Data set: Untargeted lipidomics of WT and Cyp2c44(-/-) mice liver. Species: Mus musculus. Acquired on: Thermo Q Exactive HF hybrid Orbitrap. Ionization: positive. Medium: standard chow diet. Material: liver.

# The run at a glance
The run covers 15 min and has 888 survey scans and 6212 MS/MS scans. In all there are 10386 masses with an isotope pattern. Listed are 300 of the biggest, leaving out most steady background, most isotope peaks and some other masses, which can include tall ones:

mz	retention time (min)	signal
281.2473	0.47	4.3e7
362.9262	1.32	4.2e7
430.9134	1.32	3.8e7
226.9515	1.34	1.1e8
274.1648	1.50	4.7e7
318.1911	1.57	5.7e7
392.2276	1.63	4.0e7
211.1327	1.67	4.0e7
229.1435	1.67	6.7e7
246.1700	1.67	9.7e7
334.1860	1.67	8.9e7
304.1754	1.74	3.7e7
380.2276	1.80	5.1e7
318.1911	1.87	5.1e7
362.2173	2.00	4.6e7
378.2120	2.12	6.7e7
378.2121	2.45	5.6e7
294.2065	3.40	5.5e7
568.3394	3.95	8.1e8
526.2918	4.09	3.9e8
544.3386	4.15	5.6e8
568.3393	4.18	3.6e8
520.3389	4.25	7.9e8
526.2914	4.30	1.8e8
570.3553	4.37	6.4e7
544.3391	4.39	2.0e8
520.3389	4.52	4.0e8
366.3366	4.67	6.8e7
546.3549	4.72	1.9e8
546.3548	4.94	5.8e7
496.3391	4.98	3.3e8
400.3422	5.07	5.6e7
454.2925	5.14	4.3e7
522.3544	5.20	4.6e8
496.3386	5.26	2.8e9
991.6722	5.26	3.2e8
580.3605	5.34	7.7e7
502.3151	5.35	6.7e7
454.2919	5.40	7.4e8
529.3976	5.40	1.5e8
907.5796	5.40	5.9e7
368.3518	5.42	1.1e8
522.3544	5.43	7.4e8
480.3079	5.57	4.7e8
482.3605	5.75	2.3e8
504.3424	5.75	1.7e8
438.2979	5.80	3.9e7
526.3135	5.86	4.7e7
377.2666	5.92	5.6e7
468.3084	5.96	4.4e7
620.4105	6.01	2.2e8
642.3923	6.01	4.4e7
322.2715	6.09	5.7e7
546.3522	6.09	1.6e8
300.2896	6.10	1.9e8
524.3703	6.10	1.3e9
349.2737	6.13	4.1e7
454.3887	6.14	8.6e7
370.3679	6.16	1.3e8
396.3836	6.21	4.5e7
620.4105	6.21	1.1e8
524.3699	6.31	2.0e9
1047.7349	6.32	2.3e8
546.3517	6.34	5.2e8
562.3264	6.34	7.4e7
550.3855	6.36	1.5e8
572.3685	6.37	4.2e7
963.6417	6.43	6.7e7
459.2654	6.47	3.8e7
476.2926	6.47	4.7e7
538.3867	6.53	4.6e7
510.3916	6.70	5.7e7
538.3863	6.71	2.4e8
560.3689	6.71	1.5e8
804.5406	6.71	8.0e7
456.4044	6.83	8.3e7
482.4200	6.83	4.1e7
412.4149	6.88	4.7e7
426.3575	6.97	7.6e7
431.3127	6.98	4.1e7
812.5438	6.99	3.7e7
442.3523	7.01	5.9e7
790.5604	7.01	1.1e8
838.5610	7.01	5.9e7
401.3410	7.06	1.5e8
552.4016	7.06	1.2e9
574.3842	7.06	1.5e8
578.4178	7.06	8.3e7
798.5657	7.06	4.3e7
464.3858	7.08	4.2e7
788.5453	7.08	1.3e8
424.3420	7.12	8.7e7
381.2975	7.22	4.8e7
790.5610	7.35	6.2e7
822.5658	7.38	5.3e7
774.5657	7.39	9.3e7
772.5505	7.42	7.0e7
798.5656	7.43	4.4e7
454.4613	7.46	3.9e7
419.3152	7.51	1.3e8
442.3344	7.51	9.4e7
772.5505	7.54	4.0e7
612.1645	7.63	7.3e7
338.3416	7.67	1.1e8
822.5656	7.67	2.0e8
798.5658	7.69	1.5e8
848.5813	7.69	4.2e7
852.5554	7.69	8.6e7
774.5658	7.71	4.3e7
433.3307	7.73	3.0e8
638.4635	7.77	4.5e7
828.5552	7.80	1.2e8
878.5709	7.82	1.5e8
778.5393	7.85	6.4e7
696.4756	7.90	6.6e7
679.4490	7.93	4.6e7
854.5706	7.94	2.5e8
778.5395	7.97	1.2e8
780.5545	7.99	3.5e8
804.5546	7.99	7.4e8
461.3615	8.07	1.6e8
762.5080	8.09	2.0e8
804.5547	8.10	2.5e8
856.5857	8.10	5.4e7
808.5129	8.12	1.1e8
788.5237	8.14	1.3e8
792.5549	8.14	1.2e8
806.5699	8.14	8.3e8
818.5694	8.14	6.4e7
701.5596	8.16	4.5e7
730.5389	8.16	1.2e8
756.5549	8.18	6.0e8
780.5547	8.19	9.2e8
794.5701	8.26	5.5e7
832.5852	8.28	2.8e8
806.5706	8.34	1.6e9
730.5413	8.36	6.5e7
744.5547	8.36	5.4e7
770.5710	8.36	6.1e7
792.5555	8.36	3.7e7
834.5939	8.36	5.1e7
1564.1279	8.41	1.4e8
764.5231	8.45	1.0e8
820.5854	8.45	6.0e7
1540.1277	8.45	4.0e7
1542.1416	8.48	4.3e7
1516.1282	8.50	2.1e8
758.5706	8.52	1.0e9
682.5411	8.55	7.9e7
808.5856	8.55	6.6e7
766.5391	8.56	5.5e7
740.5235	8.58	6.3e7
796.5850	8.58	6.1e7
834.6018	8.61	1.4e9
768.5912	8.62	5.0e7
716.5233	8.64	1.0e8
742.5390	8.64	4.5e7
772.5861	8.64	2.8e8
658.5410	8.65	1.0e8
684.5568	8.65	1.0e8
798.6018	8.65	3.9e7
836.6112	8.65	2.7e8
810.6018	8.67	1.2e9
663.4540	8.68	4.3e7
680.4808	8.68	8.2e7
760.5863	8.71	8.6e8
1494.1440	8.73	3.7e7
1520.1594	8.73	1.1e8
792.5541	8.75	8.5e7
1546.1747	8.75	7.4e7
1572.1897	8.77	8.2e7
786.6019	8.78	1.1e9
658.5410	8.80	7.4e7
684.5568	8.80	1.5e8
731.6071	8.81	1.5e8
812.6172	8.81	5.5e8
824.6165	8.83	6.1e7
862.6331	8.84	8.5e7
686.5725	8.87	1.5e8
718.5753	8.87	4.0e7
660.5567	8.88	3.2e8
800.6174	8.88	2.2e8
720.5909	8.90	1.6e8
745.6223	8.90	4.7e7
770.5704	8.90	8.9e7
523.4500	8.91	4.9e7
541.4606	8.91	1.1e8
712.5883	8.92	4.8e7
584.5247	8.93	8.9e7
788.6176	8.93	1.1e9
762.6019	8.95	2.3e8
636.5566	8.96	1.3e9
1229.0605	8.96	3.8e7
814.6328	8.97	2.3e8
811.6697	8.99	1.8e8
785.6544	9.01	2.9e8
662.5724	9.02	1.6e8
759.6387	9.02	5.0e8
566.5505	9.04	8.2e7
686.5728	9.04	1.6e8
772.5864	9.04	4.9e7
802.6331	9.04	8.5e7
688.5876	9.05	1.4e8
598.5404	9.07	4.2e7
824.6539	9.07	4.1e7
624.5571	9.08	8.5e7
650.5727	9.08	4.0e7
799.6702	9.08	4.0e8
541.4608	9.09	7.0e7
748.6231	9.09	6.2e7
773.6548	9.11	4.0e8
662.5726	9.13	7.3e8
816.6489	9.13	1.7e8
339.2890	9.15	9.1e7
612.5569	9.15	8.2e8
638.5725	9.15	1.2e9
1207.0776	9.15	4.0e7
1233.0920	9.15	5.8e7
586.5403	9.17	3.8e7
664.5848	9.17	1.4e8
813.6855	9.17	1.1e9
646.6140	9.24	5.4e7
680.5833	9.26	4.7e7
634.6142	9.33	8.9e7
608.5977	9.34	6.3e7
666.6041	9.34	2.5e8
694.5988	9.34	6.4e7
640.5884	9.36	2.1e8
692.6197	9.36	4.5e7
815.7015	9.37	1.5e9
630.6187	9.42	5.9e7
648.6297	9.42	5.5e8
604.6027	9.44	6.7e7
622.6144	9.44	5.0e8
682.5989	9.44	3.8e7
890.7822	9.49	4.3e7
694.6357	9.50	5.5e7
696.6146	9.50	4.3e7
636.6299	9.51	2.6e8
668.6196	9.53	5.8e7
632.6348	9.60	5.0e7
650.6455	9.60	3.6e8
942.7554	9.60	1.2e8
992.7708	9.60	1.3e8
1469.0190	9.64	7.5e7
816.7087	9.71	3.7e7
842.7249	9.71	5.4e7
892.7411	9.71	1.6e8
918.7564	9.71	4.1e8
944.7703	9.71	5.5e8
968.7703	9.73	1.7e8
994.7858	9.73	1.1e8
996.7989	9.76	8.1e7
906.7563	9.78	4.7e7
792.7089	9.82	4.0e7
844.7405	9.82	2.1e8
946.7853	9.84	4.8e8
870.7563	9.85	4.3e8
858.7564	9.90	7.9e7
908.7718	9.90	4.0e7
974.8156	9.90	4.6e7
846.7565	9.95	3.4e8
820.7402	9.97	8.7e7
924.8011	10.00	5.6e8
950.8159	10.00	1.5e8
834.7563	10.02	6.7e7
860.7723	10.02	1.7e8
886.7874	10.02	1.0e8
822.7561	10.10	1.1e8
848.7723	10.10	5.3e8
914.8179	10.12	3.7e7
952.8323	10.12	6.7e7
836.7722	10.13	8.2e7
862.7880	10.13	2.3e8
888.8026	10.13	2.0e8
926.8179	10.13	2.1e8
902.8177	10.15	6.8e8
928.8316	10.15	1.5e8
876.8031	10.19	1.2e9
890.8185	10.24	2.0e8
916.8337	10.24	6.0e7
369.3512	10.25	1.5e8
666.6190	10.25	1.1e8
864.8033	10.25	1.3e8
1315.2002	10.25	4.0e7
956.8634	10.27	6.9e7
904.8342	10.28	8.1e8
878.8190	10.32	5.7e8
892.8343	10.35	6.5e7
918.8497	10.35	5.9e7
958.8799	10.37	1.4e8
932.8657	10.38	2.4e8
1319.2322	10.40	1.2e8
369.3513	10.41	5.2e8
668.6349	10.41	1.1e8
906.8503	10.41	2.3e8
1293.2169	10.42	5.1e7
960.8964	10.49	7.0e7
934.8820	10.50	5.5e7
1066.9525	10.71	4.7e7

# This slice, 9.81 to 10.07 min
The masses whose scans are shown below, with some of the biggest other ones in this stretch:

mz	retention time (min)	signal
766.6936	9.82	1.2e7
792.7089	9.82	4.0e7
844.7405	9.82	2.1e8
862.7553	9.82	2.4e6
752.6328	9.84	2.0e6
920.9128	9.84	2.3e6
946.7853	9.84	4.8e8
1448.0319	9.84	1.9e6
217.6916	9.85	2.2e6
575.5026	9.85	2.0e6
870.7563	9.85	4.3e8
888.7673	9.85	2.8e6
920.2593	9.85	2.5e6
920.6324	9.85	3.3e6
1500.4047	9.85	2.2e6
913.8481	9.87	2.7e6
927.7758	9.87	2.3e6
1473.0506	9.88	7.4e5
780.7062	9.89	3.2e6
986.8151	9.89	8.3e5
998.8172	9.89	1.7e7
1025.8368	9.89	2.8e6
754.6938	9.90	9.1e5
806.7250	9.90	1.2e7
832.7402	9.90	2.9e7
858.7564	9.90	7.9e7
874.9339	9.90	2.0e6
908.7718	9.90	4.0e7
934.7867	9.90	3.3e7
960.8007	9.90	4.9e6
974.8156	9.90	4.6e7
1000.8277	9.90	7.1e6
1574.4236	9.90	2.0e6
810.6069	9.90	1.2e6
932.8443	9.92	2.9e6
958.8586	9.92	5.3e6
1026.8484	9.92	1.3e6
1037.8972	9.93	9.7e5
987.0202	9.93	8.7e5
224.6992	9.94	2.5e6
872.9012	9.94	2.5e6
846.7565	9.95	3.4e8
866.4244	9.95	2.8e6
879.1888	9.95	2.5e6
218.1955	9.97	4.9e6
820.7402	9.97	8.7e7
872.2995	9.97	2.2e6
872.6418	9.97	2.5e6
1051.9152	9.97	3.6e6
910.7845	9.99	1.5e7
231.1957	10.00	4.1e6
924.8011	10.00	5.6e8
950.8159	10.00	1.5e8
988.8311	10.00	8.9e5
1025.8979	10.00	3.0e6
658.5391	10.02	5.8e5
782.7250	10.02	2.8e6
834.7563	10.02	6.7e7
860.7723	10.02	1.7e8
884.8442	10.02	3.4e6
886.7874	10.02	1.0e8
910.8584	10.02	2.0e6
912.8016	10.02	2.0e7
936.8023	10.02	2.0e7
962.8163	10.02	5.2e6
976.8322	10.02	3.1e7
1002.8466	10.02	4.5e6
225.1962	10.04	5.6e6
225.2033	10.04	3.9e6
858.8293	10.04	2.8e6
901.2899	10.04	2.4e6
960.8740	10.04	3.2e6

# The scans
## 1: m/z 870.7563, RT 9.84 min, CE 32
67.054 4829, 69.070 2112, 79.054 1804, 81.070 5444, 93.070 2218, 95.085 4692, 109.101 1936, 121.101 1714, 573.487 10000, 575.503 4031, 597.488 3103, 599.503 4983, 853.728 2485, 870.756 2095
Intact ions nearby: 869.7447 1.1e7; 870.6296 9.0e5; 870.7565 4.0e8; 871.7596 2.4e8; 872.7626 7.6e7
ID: Lipid: TG 52:5 (C55H96O6, [M+NH4]+). Only the total of carbons and double bonds is known.
Peak assignments: 870.756 C55H100NO6+ (precursor); 853.728 C55H97O6+ (NH3 lost); 599.503 C39H67O4+; 597.488 C39H65O4+; 575.503 C37H67O4+; 573.487 C37H65O4+; 109.101 C8H13+; 95.085 C7H11+; 93.070 C7H9+; 81.070 C6H9+; 79.054 C6H7+; 69.070 C5H9+; 67.054 C5H7+

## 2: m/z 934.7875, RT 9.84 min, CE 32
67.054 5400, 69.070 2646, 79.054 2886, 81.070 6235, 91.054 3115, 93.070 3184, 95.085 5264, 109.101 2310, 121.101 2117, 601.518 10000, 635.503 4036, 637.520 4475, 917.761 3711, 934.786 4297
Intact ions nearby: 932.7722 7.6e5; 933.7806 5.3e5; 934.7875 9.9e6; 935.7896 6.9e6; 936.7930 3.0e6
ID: triacylglycerol; TG 57:8; C60H100O6; [M+NH4]+.
Peak assignments: 934.786 C60H104NO6+ (precursor); 917.761 C60H101O6+ (NH3 lost); 637.520 C42H69O4+; 635.503 C42H67O4+; 601.518 C39H69O4+; 109.101 C8H13+; 95.085 C7H11+; 93.070 C7H9+; 91.054 C7H7+; 81.070 C6H9+; 79.054 C6H7+; 69.070 C5H9+; 67.054 C5H7+

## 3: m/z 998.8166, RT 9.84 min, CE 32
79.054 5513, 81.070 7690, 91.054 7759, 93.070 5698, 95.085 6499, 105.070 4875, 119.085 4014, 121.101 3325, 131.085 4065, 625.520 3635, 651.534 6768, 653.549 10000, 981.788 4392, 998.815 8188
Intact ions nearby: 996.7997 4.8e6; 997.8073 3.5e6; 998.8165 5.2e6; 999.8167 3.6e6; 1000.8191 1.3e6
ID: [M+NH4]+ of TG 62:11, C65H104O6 (rule-based lipid annotation). Only the total of carbons and double bonds is known.
Peak assignments: 998.815 C65H108NO6+ (precursor); 981.788 C65H105O6+ (NH3 lost); 653.549 C43H73O4+; 651.534 C43H71O4+; 625.520 C41H69O4+; 131.085 C10H11+; 119.085 C9H11+; 105.070 C8H9+; 95.085 C7H11+; 93.070 C7H9+; 91.054 C7H7+; 81.070 C6H9+; 79.054 C6H7+

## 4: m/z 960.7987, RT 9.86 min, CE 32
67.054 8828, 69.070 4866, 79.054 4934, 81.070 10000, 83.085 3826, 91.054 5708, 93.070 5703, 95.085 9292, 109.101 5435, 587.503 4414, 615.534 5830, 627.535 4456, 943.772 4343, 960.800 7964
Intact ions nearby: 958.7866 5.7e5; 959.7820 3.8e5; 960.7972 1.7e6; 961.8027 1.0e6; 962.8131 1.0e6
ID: triacylglycerol; TG 59:9; C62H102O6; [M+NH4]+.
Peak assignments: 960.800 C62H106NO6+ (precursor); 943.772 C62H103O6+ (NH3 lost); 627.535 C41H71O4+; 615.534 C40H71O4+; 587.503 C38H67O4+; 109.101 C8H13+; 95.085 C7H11+; 93.070 C7H9+; 91.054 C7H7+; 83.085 C6H11+; 81.070 C6H9+; 79.054 C6H7+; 69.070 C5H9+; 67.054 C5H7+

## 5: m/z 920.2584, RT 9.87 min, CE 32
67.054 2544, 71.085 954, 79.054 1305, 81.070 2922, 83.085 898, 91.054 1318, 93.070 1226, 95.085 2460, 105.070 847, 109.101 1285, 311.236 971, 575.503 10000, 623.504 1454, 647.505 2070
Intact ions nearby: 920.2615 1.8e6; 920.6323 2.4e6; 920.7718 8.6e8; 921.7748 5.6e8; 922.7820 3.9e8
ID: Small ions: 109.101 C8H13+, 105.070 C8H9+, 95.085 C7H11+, 93.070 C7H9+, 91.054 C7H7+, 83.085 C6H11+, 81.070 C6H9+, 79.054 C6H7+, 71.085 C5H11+, 67.054 C5H7+. The spectrum may be mixed.

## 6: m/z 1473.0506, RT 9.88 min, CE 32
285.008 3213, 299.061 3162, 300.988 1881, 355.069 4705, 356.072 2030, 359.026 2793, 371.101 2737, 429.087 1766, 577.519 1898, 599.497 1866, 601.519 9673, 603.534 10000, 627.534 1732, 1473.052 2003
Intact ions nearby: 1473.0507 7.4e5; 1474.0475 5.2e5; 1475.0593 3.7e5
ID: Composition C81H152NO17P2+; not identified further. A better scan would help confirm this.

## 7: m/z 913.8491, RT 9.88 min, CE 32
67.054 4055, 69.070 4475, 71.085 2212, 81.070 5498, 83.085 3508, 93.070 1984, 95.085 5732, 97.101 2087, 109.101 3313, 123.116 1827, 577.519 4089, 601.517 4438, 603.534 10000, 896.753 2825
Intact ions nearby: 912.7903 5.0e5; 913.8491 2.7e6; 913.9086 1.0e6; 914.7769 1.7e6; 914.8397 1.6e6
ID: Small ions: 109.101 C8H13+, 97.101 C7H13+, 95.085 C7H11+, 93.070 C7H9+, 83.085 C6H11+, 81.070 C6H9+, 71.085 C5H11+, 69.070 C5H9+, 67.054 C5H7+.

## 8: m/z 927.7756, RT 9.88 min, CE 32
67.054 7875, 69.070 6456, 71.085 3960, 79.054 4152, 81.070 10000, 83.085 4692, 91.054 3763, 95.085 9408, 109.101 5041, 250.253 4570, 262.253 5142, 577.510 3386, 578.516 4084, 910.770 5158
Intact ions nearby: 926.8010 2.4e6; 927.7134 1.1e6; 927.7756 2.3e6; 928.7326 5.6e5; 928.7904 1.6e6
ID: Ion formula probably C57H103N2O7+. This ion alone may not settle the call. Confidence 0.66.
Peak assignments: 910.770 C57H102N2O6+•; 578.516 C36H68NO4+; 577.510 C39H65N2O+; 262.253 C18H32N+; 250.253 C17H32N+; 109.101 C8H13+; 95.085 C7H11+; 91.054 C7H7+; 83.085 C6H11+; 81.070 C6H9+; 79.054 C6H7+; 71.085 C5H11+; 69.070 C5H9+; 67.054 C5H7+

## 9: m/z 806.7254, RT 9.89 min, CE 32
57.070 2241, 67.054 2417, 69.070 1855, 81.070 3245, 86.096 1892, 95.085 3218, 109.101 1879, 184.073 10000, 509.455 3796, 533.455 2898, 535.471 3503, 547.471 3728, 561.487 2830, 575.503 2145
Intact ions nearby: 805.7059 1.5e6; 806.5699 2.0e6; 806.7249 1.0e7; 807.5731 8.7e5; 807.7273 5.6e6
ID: Formula only (level 4): ion C50H96NO6+; adduct uncertain.
Peak assignments: 575.503 C37H67O4+; 561.487 C36H65O4+; 547.471 C35H63O4+; 535.471 C34H63O4+; 533.455 C34H61O4+; 509.455 C32H61O4+; 109.101 C8H13+; 95.085 C7H11+; 86.096 C5H12N+; 81.070 C6H9+; 69.070 C5H9+; 67.054 C5H7+; 57.070 C4H9+

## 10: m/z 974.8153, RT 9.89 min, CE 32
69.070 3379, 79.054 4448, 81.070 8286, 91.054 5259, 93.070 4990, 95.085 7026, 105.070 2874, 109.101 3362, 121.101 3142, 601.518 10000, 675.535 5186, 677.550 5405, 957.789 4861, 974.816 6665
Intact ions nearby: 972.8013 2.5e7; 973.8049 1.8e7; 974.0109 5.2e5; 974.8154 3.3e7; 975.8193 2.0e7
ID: triacylglycerol; TG 60:9; C63H104O6; [M+NH4]+. Only the total of carbons and double bonds is known.
Peak assignments: 974.816 C63H108NO6+ (precursor); 957.789 C63H105O6+ (NH3 lost); 677.550 C45H73O4+; 675.535 C45H71O4+; 601.518 C39H69O4+; 109.101 C8H13+; 105.070 C8H9+; 95.085 C7H11+; 93.070 C7H9+; 91.054 C7H7+; 81.070 C6H9+; 79.054 C6H7+; 69.070 C5H9+

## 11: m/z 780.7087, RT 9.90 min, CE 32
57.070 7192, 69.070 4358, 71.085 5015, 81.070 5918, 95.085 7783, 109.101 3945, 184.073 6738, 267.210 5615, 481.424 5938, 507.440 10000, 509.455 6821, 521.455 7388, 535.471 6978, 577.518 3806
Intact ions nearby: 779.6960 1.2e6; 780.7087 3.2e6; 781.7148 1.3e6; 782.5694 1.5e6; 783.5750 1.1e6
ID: Precursor ion composition C48H94NO6+; no structure assigned.
Peak assignments: 577.518 C37H69O4+; 535.471 C34H63O4+; 521.455 C33H61O4+; 509.455 C32H61O4+; 507.440 C32H59O4+; 481.424 C30H57O4+; 267.210 C20H27+; 109.101 C8H13+; 95.085 C7H11+; 81.070 C6H9+; 71.085 C5H11+; 69.070 C5H9+; 57.070 C4H9+

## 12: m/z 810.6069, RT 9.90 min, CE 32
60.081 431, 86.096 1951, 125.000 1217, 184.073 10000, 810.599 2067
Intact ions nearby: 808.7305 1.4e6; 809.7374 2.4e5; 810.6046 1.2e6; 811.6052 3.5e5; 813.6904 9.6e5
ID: Ion C46H85NO8P+, likely [M+H]+ of C46H84NO8P; structure open. Confidence 0.94. Likely class: Glycerophospholipids.
Peak assignments: 810.599 C46H85NO8P+ (precursor); 184.073 C5H15NO4P+; 125.000 C2H6O4P+; 86.096 C5H12N+; 60.081 C3H10N+

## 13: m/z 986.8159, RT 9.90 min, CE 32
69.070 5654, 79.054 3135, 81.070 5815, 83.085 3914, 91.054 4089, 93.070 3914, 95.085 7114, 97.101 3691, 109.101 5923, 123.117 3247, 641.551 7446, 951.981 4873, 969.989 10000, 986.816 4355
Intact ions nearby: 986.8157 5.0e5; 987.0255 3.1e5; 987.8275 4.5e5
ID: Small ions: 109.101 C8H13+, 97.101 C7H13+, 95.085 C7H11+, 93.070 C7H9+, 91.054 C7H7+, 83.085 C6H11+, 81.070 C6H9+, 79.054 C6H7+, 69.070 C5H9+. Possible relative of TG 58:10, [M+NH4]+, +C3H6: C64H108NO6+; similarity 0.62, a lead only.

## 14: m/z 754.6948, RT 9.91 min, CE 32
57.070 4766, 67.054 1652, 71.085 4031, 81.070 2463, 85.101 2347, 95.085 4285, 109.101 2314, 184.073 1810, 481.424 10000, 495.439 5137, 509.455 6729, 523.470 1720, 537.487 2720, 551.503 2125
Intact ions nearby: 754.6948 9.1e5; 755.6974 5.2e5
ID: [M+NH4]+ of TG 43:0, C46H88O6 (rule-based lipid annotation). Sum composition; the individual chains are not resolved.
Peak assignments: 551.503 C35H67O4+; 537.487 C34H65O4+; 523.470 C33H63O4+; 509.455 C32H61O4+; 495.439 C31H59O4+; 481.424 C30H57O4+; 109.101 C8H13+; 95.085 C7H11+; 85.101 C6H13+; 81.070 C6H9+; 71.085 C5H11+; 67.054 C5H7+; 57.070 C4H9+

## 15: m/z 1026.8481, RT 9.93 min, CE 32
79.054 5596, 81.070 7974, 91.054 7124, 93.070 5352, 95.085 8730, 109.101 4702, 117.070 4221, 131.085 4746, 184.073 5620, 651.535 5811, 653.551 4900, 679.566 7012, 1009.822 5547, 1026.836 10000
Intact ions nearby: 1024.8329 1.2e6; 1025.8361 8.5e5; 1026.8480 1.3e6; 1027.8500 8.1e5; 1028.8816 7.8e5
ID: Level 4: C67H112NO6+.
Peak assignments: 1026.836 C67H112NO6+ (precursor); 1009.822 C67H109O6+ (NH3 lost); 679.566 C45H75O4+; 653.551 C43H73O4+; 651.535 C43H71O4+; 131.085 C10H11+; 117.070 C9H9+; 109.101 C8H13+; 95.085 C7H11+; 93.070 C7H9+; 91.054 C7H7+; 81.070 C6H9+; 79.054 C6H7+

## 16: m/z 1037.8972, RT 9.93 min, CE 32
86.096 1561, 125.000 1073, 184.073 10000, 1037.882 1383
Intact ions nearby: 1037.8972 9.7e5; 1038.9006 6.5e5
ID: [M+H]+ of C62H121N2O7P; a weak lead is CCCCCCCCC=CCCCCCCCCCCCC(=O)NC(COP(=O)([O-])OCC[N+](C)(C)C)C(C=CCCCCCCCCCCCC)OC(=O)CCCCCCCCCCCCCCCCC or something close to it. Confidence 0.51. Likely class: Sphingolipids.
Peak assignments: 184.073 C5H15NO4P+; 125.000 C2H6O4P+; 86.096 C5H12N+

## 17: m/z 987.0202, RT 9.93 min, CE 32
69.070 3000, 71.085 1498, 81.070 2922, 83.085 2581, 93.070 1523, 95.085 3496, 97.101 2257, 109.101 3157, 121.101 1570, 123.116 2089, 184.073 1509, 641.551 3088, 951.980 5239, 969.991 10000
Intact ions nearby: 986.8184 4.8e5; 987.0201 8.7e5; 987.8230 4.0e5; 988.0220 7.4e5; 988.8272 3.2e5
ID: Losses from the precursor: NH3 to 969.991, H2O + NH3 to 951.980. Small ions: 109.101 C8H13+, 97.101 C7H13+, 95.085 C7H11+, 93.070 C7H9+, 83.085 C6H11+, 81.070 C6H9+, 71.085 C5H11+, 69.070 C5H9+.

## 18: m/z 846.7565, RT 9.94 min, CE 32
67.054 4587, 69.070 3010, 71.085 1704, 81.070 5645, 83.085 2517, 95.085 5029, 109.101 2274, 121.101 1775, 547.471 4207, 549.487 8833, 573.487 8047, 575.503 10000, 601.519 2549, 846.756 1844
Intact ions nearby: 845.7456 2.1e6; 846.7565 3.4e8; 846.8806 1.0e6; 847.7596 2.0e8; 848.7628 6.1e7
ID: triacylglycerol; TG 50:3; C53H96O6; [M+NH4]+. Sum composition; the individual chains are not resolved.
Peak assignments: 846.756 C53H100NO6+ (precursor); 601.519 C39H69O4+; 575.503 C37H67O4+; 573.487 C37H65O4+; 549.487 C35H65O4+; 547.471 C35H63O4+; 109.101 C8H13+; 95.085 C7H11+; 83.085 C6H11+; 81.070 C6H9+; 71.085 C5H11+; 69.070 C5H9+; 67.054 C5H7+

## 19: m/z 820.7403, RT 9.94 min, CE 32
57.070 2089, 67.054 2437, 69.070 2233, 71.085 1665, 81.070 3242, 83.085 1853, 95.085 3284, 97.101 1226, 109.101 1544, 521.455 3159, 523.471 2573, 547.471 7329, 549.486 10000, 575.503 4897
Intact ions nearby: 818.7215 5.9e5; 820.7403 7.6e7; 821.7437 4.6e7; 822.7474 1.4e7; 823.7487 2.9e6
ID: Lipid: TG 48:2 (C51H94O6, [M+NH4]+). Sum composition; the individual chains are not resolved.
Peak assignments: 575.503 C37H67O4+; 549.486 C35H65O4+; 547.471 C35H63O4+; 523.471 C33H63O4+; 521.455 C33H61O4+; 109.101 C8H13+; 97.101 C7H13+; 95.085 C7H11+; 83.085 C6H11+; 81.070 C6H9+; 71.085 C5H11+; 69.070 C5H9+; 67.054 C5H7+; 57.070 C4H9+

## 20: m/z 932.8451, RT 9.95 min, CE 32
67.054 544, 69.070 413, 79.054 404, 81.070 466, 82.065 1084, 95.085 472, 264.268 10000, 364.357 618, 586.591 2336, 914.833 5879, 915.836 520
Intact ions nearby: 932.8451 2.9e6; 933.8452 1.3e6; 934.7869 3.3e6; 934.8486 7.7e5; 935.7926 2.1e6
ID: Losses from the precursor: H2O to 914.833. Small ions: 82.065 C5H8N+, 67.054 C5H7+.

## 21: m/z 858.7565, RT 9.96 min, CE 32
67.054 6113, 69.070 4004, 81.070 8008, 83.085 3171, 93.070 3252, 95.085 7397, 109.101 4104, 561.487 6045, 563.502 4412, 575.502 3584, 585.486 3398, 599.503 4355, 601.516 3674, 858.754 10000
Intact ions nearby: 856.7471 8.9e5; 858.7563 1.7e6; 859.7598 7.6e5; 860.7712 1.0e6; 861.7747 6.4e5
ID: triacylglycerol; TG 51:4; C54H96O6; [M+NH4]+. Sum composition; the individual chains are not resolved.
Peak assignments: 858.754 C54H100NO6+ (precursor); 601.516 C39H69O4+; 599.503 C39H67O4+; 585.486 C38H65O4+; 575.502 C37H67O4+; 563.502 C36H67O4+; 561.487 C36H65O4+; 109.101 C8H13+; 95.085 C7H11+; 93.070 C7H9+; 83.085 C6H11+; 81.070 C6H9+; 69.070 C5H9+; 67.054 C5H7+

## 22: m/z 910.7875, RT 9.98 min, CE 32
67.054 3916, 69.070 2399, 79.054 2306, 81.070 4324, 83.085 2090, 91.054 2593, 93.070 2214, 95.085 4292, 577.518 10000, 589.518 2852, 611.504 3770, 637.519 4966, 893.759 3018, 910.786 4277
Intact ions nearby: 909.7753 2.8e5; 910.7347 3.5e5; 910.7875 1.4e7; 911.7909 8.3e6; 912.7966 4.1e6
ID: [M+NH4]+ of TG 55:6, C58H100O6 (rule-based lipid annotation). Only the total of carbons and double bonds is known.
Peak assignments: 910.786 C58H104NO6+ (precursor); 893.759 C58H101O6+ (NH3 lost); 637.519 C42H69O4+; 611.504 C40H67O4+; 589.518 C38H69O4+; 577.518 C37H69O4+; 95.085 C7H11+; 93.070 C7H9+; 91.054 C7H7+; 83.085 C6H11+; 81.070 C6H9+; 79.054 C6H7+; 69.070 C5H9+; 67.054 C5H7+

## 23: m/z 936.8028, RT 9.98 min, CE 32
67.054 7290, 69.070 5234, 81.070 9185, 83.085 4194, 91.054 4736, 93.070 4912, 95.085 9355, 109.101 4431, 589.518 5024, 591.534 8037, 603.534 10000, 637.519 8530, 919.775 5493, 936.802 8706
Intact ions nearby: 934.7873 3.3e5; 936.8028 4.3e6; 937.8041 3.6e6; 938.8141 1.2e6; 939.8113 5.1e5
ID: Level 3: TG 57:7 | C60H102O6 | [M+NH4]+. Sum composition; the individual chains are not resolved.
Peak assignments: 936.802 C60H106NO6+ (precursor); 919.775 C60H103O6+ (NH3 lost); 637.519 C42H69O4+; 603.534 C39H71O4+; 591.534 C38H71O4+; 589.518 C38H69O4+; 109.101 C8H13+; 95.085 C7H11+; 93.070 C7H9+; 91.054 C7H7+; 83.085 C6H11+; 81.070 C6H9+; 69.070 C5H9+; 67.054 C5H7+

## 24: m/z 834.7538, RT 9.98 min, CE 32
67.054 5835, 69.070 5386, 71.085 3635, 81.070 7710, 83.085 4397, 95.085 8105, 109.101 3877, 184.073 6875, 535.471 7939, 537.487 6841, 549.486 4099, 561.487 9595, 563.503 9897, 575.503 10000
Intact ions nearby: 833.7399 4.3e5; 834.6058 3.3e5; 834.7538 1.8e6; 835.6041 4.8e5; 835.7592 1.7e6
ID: Formula only (level 4): ion C52H100NO6+; adduct uncertain.
Peak assignments: 575.503 C37H67O4+; 563.503 C36H67O4+; 561.487 C36H65O4+; 549.486 C35H65O4+; 537.487 C34H65O4+; 535.471 C34H63O4+; 109.101 C8H13+; 95.085 C7H11+; 83.085 C6H11+; 81.070 C6H9+; 71.085 C5H11+; 69.070 C5H9+; 67.054 C5H7+

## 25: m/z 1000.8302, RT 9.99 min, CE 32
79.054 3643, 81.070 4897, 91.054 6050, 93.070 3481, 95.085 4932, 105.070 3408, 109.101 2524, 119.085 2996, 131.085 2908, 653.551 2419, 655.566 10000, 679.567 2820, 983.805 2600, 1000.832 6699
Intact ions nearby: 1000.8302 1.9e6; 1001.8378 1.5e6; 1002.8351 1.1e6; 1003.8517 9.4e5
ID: Ion formula probably C65H110NO6+.
Peak assignments: 1000.832 C65H110NO6+ (precursor); 983.805 C65H107O6+ (NH3 lost); 679.567 C45H75O4+; 655.566 C43H75O4+; 653.551 C43H73O4+; 131.085 C10H11+; 119.085 C9H11+; 109.101 C8H13+; 105.070 C8H9+; 95.085 C7H11+; 93.070 C7H9+; 91.054 C7H7+; 81.070 C6H9+; 79.054 C6H7+

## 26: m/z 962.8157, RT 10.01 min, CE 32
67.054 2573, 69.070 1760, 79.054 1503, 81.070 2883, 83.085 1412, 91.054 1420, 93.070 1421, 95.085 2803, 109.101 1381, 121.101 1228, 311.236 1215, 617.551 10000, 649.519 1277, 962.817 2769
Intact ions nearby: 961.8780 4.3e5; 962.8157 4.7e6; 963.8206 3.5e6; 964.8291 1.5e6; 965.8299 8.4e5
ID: Level 3: TG 59:8 | C62H104O6 | [M+NH4]+.
Peak assignments: 962.817 C62H108NO6+ (precursor); 649.519 C43H69O4+; 617.551 C40H73O4+; 311.236 C22H31O+; 109.101 C8H13+; 95.085 C7H11+; 93.070 C7H9+; 91.054 C7H7+; 83.085 C6H11+; 81.070 C6H9+; 79.054 C6H7+; 69.070 C5H9+; 67.054 C5H7+

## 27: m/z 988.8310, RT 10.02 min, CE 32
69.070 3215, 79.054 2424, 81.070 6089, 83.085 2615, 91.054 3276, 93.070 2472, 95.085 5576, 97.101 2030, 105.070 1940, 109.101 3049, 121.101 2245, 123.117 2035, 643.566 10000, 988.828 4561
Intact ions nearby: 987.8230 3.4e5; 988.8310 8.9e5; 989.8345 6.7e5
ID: Ion formula probably C64H110NO6+.
Peak assignments: 988.828 C64H110NO6+ (precursor); 643.566 C42H75O4+; 109.101 C8H13+; 105.070 C8H9+; 97.101 C7H13+; 95.085 C7H11+; 93.070 C7H9+; 91.054 C7H7+; 83.085 C6H11+; 81.070 C6H9+; 79.054 C6H7+; 69.070 C5H9+

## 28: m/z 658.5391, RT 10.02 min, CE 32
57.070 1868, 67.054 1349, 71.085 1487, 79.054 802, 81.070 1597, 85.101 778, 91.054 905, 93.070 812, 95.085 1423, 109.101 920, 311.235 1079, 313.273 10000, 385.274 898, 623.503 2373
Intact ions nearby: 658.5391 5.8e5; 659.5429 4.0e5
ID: Ion C41H72NO5+, likely [M+NH4]+ of C41H68O5; structure open. Confidence 0.99. Likely class: Glycerolipids.
Peak assignments: 623.503 C41H67O4+ (H2O + NH3 lost); 385.274 C25H37O3+; 313.273 C19H37O3+; 311.235 C22H31O+; 109.101 C8H13+; 95.085 C7H11+; 93.070 C7H9+; 91.054 C7H7+; 85.101 C6H13+; 81.070 C6H9+; 79.054 C6H7+; 71.085 C5H11+; 67.054 C5H7+; 57.070 C4H9+

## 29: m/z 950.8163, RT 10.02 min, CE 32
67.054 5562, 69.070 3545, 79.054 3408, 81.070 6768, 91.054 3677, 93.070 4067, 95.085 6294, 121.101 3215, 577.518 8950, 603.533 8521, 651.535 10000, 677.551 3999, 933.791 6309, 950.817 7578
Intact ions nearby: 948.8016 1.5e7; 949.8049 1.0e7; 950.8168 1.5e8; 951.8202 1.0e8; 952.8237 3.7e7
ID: Lipid: TG 58:7 (C61H104O6, [M+NH4]+).
Peak assignments: 950.817 C61H108NO6+ (precursor); 933.791 C61H105O6+ (NH3 lost); 677.551 C45H73O4+; 651.535 C43H71O4+; 603.533 C39H71O4+; 577.518 C37H69O4+; 95.085 C7H11+; 93.070 C7H9+; 91.054 C7H7+; 81.070 C6H9+; 79.054 C6H7+; 69.070 C5H9+; 67.054 C5H7+

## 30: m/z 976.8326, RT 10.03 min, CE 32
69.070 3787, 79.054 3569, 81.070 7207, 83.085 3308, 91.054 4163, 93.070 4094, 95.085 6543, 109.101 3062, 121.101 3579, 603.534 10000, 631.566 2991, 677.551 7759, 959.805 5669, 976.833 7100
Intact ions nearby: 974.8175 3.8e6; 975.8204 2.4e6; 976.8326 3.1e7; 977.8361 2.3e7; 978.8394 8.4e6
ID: [M+NH4]+ of TG 60:8, C63H106O6 (rule-based lipid annotation).
Peak assignments: 976.833 C63H110NO6+ (precursor); 959.805 C63H107O6+ (NH3 lost); 677.551 C45H73O4+; 631.566 C41H75O4+; 603.534 C39H71O4+; 109.101 C8H13+; 95.085 C7H11+; 93.070 C7H9+; 91.054 C7H7+; 83.085 C6H11+; 81.070 C6H9+; 79.054 C6H7+; 69.070 C5H9+

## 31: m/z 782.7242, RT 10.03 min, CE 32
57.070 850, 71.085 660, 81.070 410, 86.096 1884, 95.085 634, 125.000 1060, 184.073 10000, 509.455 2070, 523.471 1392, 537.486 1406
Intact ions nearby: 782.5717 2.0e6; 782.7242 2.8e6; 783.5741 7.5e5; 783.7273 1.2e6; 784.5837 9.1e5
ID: Small ions: 95.085 C7H11+, 86.096 C5H12N+, 71.085 C5H11+, 57.070 C4H9+.

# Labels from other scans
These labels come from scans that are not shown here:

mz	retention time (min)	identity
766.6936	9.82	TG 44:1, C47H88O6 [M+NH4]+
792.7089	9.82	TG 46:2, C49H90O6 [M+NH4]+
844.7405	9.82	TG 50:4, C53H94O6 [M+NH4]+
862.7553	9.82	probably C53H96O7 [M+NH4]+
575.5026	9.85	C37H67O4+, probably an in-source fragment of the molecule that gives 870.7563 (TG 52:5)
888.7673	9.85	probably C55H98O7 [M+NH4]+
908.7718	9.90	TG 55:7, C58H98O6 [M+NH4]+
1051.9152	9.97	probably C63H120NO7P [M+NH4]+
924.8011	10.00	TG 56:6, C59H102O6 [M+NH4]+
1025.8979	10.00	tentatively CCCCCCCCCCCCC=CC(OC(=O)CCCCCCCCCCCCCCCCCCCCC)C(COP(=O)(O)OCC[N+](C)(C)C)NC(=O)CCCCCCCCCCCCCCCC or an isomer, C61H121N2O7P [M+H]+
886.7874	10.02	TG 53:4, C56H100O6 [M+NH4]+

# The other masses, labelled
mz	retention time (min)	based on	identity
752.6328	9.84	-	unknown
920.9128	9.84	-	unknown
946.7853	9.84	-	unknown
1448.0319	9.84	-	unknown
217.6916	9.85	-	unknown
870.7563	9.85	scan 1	TG 52:5, C55H96O6 [M+NH4]+
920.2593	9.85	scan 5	unknown
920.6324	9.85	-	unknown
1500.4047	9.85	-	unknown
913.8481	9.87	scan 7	unknown
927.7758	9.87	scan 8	tentatively C57H103N2O7+
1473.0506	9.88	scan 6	probably C81H152NO17P2+
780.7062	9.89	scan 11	C48H94NO6+
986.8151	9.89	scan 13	unknown
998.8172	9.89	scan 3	TG 62:11, C65H104O6 [M+NH4]+
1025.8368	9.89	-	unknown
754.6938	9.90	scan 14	TG 43:0, C46H88O6 [M+NH4]+
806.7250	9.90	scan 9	C50H96NO6+
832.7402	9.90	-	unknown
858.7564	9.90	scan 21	TG 51:4, C54H96O6 [M+NH4]+
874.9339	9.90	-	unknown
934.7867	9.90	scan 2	TG 57:8, C60H100O6 [M+NH4]+
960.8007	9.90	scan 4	TG 59:9, C62H102O6 [M+NH4]+
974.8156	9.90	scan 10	TG 60:9, C63H104O6 [M+NH4]+
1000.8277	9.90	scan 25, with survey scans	probably an isotope peak of 998.8172, and not the ion that its scan alone suggests
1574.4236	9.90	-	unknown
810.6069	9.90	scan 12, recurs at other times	probably C46H84NO8P [M+H]+ (perhaps background, or a peak's tail)
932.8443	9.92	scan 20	unknown
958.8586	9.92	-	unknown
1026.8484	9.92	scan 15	C67H112NO6+
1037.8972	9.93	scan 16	tentatively CCCCCCCCC=CCCCCCCCCCCCC(=O)NC(COP(=O)([O-])OCC[N+](C)(C)C)C(C=CCCCCCCCCCCCC)OC(=O)CCCCCCCCCCCCCCCCC or an isomer, C62H121N2O7P [M+H]+
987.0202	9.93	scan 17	unknown
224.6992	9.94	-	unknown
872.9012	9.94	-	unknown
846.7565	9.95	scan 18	TG 50:3, C53H96O6 [M+NH4]+
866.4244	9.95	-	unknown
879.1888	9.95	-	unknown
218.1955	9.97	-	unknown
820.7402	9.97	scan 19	TG 48:2, C51H94O6 [M+NH4]+
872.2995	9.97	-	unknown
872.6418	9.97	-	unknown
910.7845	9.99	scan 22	TG 55:6, C58H100O6 [M+NH4]+
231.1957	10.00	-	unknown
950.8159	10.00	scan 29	TG 58:7, C61H104O6 [M+NH4]+
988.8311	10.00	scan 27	tentatively C64H110NO6+
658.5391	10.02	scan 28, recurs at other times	probably C41H68O5 [M+NH4]+ (perhaps background, or a peak's tail)
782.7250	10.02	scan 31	unknown
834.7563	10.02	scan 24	C52H100NO6+
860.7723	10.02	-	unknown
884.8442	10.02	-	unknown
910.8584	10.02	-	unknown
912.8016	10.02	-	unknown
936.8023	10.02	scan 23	TG 57:7, C60H102O6 [M+NH4]+
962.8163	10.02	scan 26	TG 59:8, C62H104O6 [M+NH4]+
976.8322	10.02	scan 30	TG 60:8, C63H106O6 [M+NH4]+
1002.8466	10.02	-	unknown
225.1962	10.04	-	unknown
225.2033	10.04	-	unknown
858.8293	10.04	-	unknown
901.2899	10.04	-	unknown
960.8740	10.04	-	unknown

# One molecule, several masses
- At 9.85 min, 2 masses probably come from one molecule, TG 52:5 (C55H96O6): 870.7563 [M+NH4]+ and 575.5026 fragment.